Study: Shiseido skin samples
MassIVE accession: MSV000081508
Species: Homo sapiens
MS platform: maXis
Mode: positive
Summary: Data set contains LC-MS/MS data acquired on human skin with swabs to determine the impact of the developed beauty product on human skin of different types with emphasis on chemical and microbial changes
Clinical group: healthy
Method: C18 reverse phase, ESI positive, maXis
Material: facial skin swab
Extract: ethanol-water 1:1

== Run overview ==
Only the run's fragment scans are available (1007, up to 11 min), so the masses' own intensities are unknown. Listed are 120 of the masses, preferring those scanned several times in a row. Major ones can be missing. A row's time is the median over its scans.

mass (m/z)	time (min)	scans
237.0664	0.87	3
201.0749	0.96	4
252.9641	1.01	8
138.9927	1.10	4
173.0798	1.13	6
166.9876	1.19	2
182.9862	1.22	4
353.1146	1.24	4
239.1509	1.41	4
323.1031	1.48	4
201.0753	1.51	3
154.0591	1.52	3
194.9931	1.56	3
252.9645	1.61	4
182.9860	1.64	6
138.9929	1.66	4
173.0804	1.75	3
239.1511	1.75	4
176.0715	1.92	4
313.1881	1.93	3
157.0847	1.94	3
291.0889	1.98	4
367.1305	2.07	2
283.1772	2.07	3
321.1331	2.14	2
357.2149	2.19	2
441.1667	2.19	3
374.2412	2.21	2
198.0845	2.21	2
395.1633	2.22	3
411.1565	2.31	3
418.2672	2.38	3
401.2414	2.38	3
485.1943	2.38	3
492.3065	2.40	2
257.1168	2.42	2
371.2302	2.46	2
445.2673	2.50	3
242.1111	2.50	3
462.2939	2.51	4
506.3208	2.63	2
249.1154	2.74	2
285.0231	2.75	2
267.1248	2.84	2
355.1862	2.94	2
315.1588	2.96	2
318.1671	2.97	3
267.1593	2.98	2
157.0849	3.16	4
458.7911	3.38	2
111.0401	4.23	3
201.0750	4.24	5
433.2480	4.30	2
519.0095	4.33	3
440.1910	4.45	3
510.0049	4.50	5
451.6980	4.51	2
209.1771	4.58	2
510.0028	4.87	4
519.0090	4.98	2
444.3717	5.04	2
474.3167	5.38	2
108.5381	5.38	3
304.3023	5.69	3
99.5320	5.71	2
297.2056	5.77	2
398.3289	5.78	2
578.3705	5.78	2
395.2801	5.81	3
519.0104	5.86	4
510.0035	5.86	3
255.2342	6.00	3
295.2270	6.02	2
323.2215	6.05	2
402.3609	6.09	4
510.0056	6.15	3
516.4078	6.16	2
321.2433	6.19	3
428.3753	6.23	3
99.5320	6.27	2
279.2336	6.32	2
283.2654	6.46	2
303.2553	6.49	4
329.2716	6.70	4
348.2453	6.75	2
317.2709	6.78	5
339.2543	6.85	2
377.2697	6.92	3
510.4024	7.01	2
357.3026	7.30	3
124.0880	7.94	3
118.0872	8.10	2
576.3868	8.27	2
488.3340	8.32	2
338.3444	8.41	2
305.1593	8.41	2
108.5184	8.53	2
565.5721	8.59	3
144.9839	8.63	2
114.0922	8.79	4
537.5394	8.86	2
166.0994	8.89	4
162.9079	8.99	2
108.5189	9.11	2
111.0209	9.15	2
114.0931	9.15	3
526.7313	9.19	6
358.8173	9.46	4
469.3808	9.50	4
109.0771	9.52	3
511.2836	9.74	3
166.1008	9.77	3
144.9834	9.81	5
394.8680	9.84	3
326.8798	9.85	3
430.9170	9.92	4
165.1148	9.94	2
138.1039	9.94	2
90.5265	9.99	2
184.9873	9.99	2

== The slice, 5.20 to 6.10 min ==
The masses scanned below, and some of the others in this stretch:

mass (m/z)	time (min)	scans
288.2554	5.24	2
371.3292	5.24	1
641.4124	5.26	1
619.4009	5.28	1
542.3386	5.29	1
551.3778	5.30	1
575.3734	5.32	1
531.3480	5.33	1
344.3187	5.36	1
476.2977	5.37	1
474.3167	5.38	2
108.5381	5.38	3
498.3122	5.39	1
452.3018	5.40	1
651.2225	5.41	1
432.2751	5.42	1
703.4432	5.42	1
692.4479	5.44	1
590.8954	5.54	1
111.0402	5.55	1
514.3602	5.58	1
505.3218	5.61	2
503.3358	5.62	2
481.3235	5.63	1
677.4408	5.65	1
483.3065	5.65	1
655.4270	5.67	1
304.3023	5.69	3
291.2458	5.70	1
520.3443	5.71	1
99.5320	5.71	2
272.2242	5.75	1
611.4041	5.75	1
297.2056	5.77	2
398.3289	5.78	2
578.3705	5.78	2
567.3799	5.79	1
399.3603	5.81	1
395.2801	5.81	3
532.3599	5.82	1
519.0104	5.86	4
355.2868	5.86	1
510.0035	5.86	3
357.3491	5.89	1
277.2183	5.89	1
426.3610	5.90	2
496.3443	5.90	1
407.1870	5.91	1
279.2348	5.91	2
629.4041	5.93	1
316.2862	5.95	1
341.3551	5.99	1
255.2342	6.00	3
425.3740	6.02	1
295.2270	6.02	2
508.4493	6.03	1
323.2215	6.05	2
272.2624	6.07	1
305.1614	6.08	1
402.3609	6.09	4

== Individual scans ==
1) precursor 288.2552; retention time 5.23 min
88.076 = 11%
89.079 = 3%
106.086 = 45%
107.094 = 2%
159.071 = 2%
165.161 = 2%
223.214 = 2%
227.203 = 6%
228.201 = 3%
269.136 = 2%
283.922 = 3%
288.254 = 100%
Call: Tentatively Lauryl diethanolamide, CCCCCCCCCCCC(=O)N(CCO)CCO or a related isomer (C16H33NO3, [M+H]+). Confidence 0.56. Likely class: Fatty Acyls. This scan alone may not settle the call.
Chance of each structure for C16H33NO3 [M+H]+:
- Lauryl diethanolamide, CCCCCCCCCCCC(=O)N(CCO)CCO 0.31
- something else 0.69
Fragment ions:
- m/z 88.076 C4H10NO+
- m/z 106.086 C4H12NO2+ (C12H22O lost)
- m/z 227.203 C14H27O2+ (C2H7NO lost)
- m/z 288.254 C16H34NO3+ precursor

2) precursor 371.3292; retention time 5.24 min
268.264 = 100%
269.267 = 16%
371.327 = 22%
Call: Tentative composition C21H43N2O3+. Confidence 0.77.
Fragment ions:
- m/z 268.264 C17H34NO+ (C4H9NO2 lost)
- m/z 371.327 C21H43N2O3+ precursor

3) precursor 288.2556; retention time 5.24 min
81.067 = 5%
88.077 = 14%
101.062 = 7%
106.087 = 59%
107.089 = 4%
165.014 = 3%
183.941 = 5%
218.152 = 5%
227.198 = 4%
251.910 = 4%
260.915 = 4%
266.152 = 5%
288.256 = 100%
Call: Tentatively Lauryl diethanolamide, CCCCCCCCCCCC(=O)N(CCO)CCO or a related isomer (C16H33NO3, [M+H]+). This scan alone may not settle the call. Confidence 0.56.
Chance of each structure for C16H33NO3 [M+H]+:
- Lauryl diethanolamide, CCCCCCCCCCCC(=O)N(CCO)CCO 0.31
- something else 0.69
Fragment ions:
- m/z 88.077 C4H10NO+
- m/z 106.087 C4H12NO2+ (C12H22O lost)
- m/z 288.256 C16H34NO3+ precursor

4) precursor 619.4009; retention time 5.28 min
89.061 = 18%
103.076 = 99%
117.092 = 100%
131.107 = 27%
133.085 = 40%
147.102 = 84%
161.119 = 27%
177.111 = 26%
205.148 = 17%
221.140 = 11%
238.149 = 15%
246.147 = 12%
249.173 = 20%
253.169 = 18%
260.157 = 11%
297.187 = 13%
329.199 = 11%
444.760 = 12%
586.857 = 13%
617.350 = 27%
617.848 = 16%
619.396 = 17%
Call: By mass alone: 89.061 C4H9O2+. Possible markers: 89.061 (polyethylene glycol unit). No formula scored well. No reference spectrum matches.

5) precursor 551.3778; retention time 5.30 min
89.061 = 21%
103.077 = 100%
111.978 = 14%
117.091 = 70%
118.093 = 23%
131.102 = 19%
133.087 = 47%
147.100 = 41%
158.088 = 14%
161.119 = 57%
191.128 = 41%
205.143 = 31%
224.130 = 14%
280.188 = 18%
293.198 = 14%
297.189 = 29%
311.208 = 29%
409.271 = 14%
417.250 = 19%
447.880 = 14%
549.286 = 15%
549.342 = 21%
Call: By mass alone: 103.077 C5H11O2+, 89.061 C4H9O2+. Possible markers: 89.061 (polyethylene glycol unit). No formula scored well. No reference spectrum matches.

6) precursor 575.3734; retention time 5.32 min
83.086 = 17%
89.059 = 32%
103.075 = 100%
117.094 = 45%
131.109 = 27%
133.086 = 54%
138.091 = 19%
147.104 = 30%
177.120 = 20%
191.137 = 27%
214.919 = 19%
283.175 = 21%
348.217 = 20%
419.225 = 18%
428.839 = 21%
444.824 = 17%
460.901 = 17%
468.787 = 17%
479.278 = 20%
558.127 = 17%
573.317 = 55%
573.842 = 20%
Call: By mass alone: 89.059 C4H9O2+, 83.086 C6H11+. Possible markers: 89.059 (polyethylene glycol unit). No formula scored well. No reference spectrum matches.

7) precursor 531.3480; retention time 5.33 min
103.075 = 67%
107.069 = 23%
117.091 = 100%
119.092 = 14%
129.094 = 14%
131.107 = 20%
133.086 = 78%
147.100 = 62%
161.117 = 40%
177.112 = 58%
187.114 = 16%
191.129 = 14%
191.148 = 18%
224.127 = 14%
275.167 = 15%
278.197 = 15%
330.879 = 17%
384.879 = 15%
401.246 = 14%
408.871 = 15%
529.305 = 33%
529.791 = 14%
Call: By mass alone: 107.069 C4H11O3+. Ranked ion formulas (unconfirmed): C27H51N2O6S+ 0.25. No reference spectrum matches.

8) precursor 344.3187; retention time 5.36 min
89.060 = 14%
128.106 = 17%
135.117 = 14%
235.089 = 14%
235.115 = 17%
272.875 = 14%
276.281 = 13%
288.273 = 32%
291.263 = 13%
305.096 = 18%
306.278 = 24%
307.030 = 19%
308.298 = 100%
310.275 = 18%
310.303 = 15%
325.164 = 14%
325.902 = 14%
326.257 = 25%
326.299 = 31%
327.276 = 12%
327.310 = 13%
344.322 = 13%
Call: Tentative composition C20H42NO3+.

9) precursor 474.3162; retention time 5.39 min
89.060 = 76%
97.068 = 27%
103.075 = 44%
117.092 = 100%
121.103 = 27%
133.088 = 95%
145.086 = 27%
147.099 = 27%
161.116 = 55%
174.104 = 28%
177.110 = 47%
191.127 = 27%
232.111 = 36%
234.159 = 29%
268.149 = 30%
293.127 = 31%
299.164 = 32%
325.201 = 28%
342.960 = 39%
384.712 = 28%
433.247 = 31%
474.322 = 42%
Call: By mass alone: 121.103 C9H13+, 89.060 C4H9O2+. Possible markers: 89.060 (polyethylene glycol unit). No formula scored well. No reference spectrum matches.

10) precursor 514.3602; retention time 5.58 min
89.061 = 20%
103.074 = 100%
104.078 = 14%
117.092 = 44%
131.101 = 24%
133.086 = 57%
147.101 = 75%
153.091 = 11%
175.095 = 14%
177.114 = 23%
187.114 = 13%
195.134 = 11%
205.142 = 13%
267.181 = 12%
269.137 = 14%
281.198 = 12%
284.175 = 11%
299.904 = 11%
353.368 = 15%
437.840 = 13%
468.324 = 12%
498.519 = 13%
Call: Tentative composition C24H52NO10+. The call may need more than this one scan. Confidence 0.51.
Chance of each structure for C24H48O10 [M+NH4]+:
- CCCCC(CC)C(=O)OCCOCCOCCOCCOCCOCCOCCOCCO 0.05
- CCCCCCCC(=O)OCCOCCOCCOCCOCCOCCOCCOCCO 0.05
- something else 0.90
Fragment ions:
- m/z 89.061 C4H9O2+
- m/z 103.074 C5H11O2+
- m/z 117.092 C6H13O2+
- m/z 133.086 C6H13O3+
- m/z 147.101 C7H15O3+
- m/z 153.091 C9H13O2+
- m/z 175.095 C8H15O4+
- m/z 177.114 C8H17O4+
- m/z 187.114 C13H15O+
- m/z 205.142 C10H21O4+
- m/z 267.181 C12H27O6+
- m/z 269.137 C14H21O5+

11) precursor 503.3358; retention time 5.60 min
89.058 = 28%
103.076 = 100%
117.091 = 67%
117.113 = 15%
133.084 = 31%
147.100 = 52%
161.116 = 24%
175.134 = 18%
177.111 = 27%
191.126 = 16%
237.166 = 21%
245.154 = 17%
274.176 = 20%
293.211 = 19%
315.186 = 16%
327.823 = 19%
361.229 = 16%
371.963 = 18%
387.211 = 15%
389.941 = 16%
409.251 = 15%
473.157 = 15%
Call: Tentative composition C30H47O6+. The call may need more than this one scan. Confidence 0.56.
Chance of each structure for C30H46O6 [M+H]+:
- CC1(C)CCC2(C(=O)O)CCC3(C)C(=CCC4C(C)(CC(=O)O)C(C(C)(C)C(=O)O)CCC43C)C2C1 0.08
- Medicagenic acid, CC1(C)CCC2(C(=O)O)CCC3(C)C(=CCC4C5(C)CC(O)C(O)C(C)(C(=O)O)C5CCC43C)C2C1 0.04
- something else 0.88
Fragment ions:
- m/z 103.076 C5H11O2+
- m/z 117.091 C6H13O2+
- m/z 147.100 C7H15O3+
- m/z 161.116 C8H17O3+
- m/z 175.134 C9H19O3+
- m/z 191.126 C9H19O4+
- m/z 237.166 C18H21+
- m/z 245.154 C16H21O2+
- m/z 293.211 C18H29O3+

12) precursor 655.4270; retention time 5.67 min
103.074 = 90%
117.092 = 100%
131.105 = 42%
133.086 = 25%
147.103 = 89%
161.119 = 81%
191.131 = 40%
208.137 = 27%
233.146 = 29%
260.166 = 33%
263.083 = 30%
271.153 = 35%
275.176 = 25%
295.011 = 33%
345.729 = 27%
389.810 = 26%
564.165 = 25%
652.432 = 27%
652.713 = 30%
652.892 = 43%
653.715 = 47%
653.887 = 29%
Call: No formula scored well. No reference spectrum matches.

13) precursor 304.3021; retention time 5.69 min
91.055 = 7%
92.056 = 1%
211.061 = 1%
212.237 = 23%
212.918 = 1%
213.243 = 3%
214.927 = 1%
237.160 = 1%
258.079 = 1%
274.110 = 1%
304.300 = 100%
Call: Likely Benzododecinium, CCCCCCCCCCCC[N+](C)(C)Cc1ccccc1 or a close isomer (C21H38N, [M]+). This scan alone may not settle the call. Confidence 0.90.
Fragment ions:
- m/z 91.055 C7H7+
- m/z 212.237 C14H30N+ (C7H8 lost)
- m/z 304.300 C21H38N+ precursor

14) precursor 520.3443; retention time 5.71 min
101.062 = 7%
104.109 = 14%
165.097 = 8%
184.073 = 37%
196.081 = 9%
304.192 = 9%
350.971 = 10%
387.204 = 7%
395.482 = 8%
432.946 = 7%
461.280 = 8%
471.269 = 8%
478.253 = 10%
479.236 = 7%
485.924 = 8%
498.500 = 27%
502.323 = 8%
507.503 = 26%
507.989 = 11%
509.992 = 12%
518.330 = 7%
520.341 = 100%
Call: The ion is C26H51NO7P+. This scan alone may not settle the call.

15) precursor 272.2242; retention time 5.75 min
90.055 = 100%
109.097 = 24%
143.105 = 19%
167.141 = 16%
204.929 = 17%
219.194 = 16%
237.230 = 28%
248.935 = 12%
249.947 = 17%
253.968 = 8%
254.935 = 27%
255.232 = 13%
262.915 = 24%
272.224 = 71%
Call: The ion is C15H30NO3+. This scan alone may not settle the call.

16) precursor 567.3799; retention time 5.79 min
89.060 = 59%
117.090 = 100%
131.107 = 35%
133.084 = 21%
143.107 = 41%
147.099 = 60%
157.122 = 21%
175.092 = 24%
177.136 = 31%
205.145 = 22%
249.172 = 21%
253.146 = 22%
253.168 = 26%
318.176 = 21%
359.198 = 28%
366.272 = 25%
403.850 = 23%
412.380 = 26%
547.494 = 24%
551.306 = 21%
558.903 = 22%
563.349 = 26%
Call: By mass alone: 89.060 C4H9O2+. Possible markers: 89.060 (polyethylene glycol unit). No formula scored well. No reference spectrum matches.

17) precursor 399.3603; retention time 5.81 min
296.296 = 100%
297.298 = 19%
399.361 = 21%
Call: Likely pendecamaine, CCCCCCCCCCCCCCCC(=O)NCCC[N+](C)(C)CC(=O)[O-] or a close isomer (C23H46N2O3, [M+H]+). Confidence 0.80.
Fragment ions:
- m/z 296.296 C19H38NO+ (C4H9NO2 lost)
- m/z 399.361 C23H47N2O3+ precursor

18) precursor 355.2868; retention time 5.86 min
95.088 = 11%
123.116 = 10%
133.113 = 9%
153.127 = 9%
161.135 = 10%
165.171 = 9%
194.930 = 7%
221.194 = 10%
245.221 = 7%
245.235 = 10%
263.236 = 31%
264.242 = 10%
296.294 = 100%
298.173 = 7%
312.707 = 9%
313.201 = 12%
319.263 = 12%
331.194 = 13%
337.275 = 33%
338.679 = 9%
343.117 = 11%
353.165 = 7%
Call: Tentative composition C21H39O4+. This scan alone may not settle the call. Much of the strong signal is not assigned to this ion.

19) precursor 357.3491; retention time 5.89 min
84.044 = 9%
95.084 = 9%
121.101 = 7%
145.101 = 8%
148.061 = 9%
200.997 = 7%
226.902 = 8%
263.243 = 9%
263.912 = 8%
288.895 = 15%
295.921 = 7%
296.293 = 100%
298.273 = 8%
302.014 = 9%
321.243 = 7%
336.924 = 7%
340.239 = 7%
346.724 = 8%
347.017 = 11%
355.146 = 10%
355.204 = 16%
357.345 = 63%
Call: Likely formula C21H44N2O2 ([M+H]+, ion C21H45N2O2+). This scan alone may not settle the call. Confidence 0.88.
Chance of each structure for C21H44N2O2 [M+H]+:
- 3-(hexadecanoylamino)-N,N-dimethylpropan-1-amine oxide, CCCCCCCCCCCCCCCC(=O)NCCC[N+](C)(C)[O-] 0.39
- something else 0.61
Fragment ions:
- m/z 84.044 C4H6NO+
- m/z 95.084 C7H11+
- m/z 121.101 C9H13+
- m/z 145.101 C11H13+
- m/z 296.293 C19H38NO+ (C2H7NO lost)
- m/z 298.273 C18H36NO2+ (C3H9N lost)
- m/z 357.345 C21H45N2O2+ precursor

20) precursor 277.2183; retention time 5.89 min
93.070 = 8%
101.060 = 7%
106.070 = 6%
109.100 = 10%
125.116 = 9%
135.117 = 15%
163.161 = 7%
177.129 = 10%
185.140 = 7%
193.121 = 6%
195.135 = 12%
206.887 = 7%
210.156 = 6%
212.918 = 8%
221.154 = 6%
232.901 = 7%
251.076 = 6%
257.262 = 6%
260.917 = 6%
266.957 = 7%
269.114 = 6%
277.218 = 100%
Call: Tentative composition C18H29O2+. This scan alone may not settle the call.

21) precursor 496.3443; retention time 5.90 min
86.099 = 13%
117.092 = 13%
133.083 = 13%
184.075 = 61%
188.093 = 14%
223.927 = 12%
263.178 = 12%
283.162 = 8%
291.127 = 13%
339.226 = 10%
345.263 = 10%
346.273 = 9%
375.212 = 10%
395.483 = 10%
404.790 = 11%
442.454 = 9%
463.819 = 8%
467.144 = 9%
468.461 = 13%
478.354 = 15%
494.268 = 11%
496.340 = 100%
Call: Tentative composition C24H51NO7P+. This scan alone may not settle the call.

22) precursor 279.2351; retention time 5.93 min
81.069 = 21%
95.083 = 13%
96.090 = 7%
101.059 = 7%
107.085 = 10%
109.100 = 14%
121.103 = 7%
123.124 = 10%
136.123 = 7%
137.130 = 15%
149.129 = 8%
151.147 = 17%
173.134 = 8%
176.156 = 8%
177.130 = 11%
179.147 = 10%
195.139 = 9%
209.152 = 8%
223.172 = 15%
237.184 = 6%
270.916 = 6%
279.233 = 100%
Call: The ion is C18H31O2+. This scan alone may not settle the call.

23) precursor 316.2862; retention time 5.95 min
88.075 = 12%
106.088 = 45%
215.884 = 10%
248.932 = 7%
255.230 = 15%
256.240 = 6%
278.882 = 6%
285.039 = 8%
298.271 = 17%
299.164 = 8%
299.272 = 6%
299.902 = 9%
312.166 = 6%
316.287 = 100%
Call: Tentatively N,N-bis(2-hydroxyethyl)tetradecanamide, CCCCCCCCCCCCCC(=O)N(CCO)CCO or a related isomer (C18H37NO3, [M+H]+). Confidence 0.59.
Fragment ions:
- m/z 88.075 C4H10NO+
- m/z 106.088 C4H12NO2+
- m/z 255.230 C16H31O2+ (C2H7NO lost)
- m/z 316.287 C18H38NO3+ precursor

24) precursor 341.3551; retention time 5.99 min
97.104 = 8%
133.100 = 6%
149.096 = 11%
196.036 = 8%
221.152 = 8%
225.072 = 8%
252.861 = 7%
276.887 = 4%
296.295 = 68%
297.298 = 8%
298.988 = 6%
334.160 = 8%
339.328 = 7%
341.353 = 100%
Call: The ion is C21H45N2O+. This scan alone may not settle the call.

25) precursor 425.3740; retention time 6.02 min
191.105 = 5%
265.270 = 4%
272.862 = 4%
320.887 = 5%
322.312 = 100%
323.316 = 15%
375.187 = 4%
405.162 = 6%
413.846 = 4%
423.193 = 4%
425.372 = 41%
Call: Tentative composition C25H49N2O3+. Confidence 0.56.
Chance of each structure for C25H48N2O3 [M+H]+:
- CCCCCCCCC=CCCCCCCCC(=O)NCCC[N+](C)(C)CC(=O)[O-] 0.43
- something else 0.57
Fragment ions:
- m/z 322.312 C21H40NO+ (C4H9NO2 lost)
- m/z 425.372 C25H49N2O3+ precursor

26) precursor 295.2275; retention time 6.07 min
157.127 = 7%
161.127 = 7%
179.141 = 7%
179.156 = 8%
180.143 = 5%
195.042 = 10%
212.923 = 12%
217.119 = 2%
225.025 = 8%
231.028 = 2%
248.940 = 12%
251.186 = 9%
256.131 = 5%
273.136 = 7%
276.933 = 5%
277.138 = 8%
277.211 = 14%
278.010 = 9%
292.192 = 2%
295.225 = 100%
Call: The ion is C18H31O3+. This scan alone may not settle the call.

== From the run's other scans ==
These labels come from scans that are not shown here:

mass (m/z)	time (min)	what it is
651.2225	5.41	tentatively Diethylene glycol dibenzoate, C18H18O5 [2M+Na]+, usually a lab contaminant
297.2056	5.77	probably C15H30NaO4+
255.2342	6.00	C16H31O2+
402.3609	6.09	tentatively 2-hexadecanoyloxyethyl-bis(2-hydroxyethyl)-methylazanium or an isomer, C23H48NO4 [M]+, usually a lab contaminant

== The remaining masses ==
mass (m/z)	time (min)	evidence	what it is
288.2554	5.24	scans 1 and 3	tentatively Lauryl diethanolamide or an isomer, C16H33NO3 [M+H]+, usually a lab contaminant
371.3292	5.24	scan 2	tentatively C21H43N2O3+
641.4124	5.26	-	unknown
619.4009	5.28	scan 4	unknown
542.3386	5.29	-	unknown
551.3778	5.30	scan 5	unknown
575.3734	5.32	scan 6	unknown
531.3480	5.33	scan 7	unknown
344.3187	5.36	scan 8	tentatively C20H42NO3+
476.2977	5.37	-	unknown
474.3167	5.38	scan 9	unknown
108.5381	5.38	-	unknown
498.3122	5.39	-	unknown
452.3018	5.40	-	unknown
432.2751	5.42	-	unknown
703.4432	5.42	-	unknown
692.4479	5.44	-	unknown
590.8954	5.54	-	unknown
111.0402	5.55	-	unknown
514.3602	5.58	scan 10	tentatively C24H52NO10+
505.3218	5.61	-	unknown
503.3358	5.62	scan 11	tentatively C30H47O6+
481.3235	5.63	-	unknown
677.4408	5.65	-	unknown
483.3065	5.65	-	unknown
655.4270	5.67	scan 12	unknown
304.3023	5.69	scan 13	likely Benzododecinium or an isomer, C21H38N [M]+, usually a lab contaminant
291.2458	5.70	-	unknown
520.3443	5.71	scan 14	probably C26H51NO7P+
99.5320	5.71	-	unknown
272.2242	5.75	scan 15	probably C15H30NO3+
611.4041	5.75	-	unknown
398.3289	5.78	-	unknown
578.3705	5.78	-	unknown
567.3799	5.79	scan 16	unknown
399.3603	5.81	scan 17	likely pendecamaine or an isomer, C23H46N2O3 [M+H]+, usually a lab contaminant
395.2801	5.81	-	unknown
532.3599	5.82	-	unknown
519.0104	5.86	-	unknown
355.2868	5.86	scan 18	tentatively C21H39O4+ (the spectrum may be mixed)
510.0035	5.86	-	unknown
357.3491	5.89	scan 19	probably C21H44N2O2 [M+H]+
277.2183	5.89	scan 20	tentatively C18H29O2+
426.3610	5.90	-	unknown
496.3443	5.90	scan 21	tentatively C24H51NO7P+
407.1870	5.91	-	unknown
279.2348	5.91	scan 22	probably C18H31O2+
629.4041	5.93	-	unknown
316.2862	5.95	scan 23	tentatively N,N-bis(2-hydroxyethyl)tetradecanamide or an isomer, C18H37NO3 [M+H]+, usually a lab contaminant
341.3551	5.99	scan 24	probably C21H45N2O+
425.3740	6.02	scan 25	tentatively C25H49N2O3+
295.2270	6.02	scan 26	probably C18H31O3+
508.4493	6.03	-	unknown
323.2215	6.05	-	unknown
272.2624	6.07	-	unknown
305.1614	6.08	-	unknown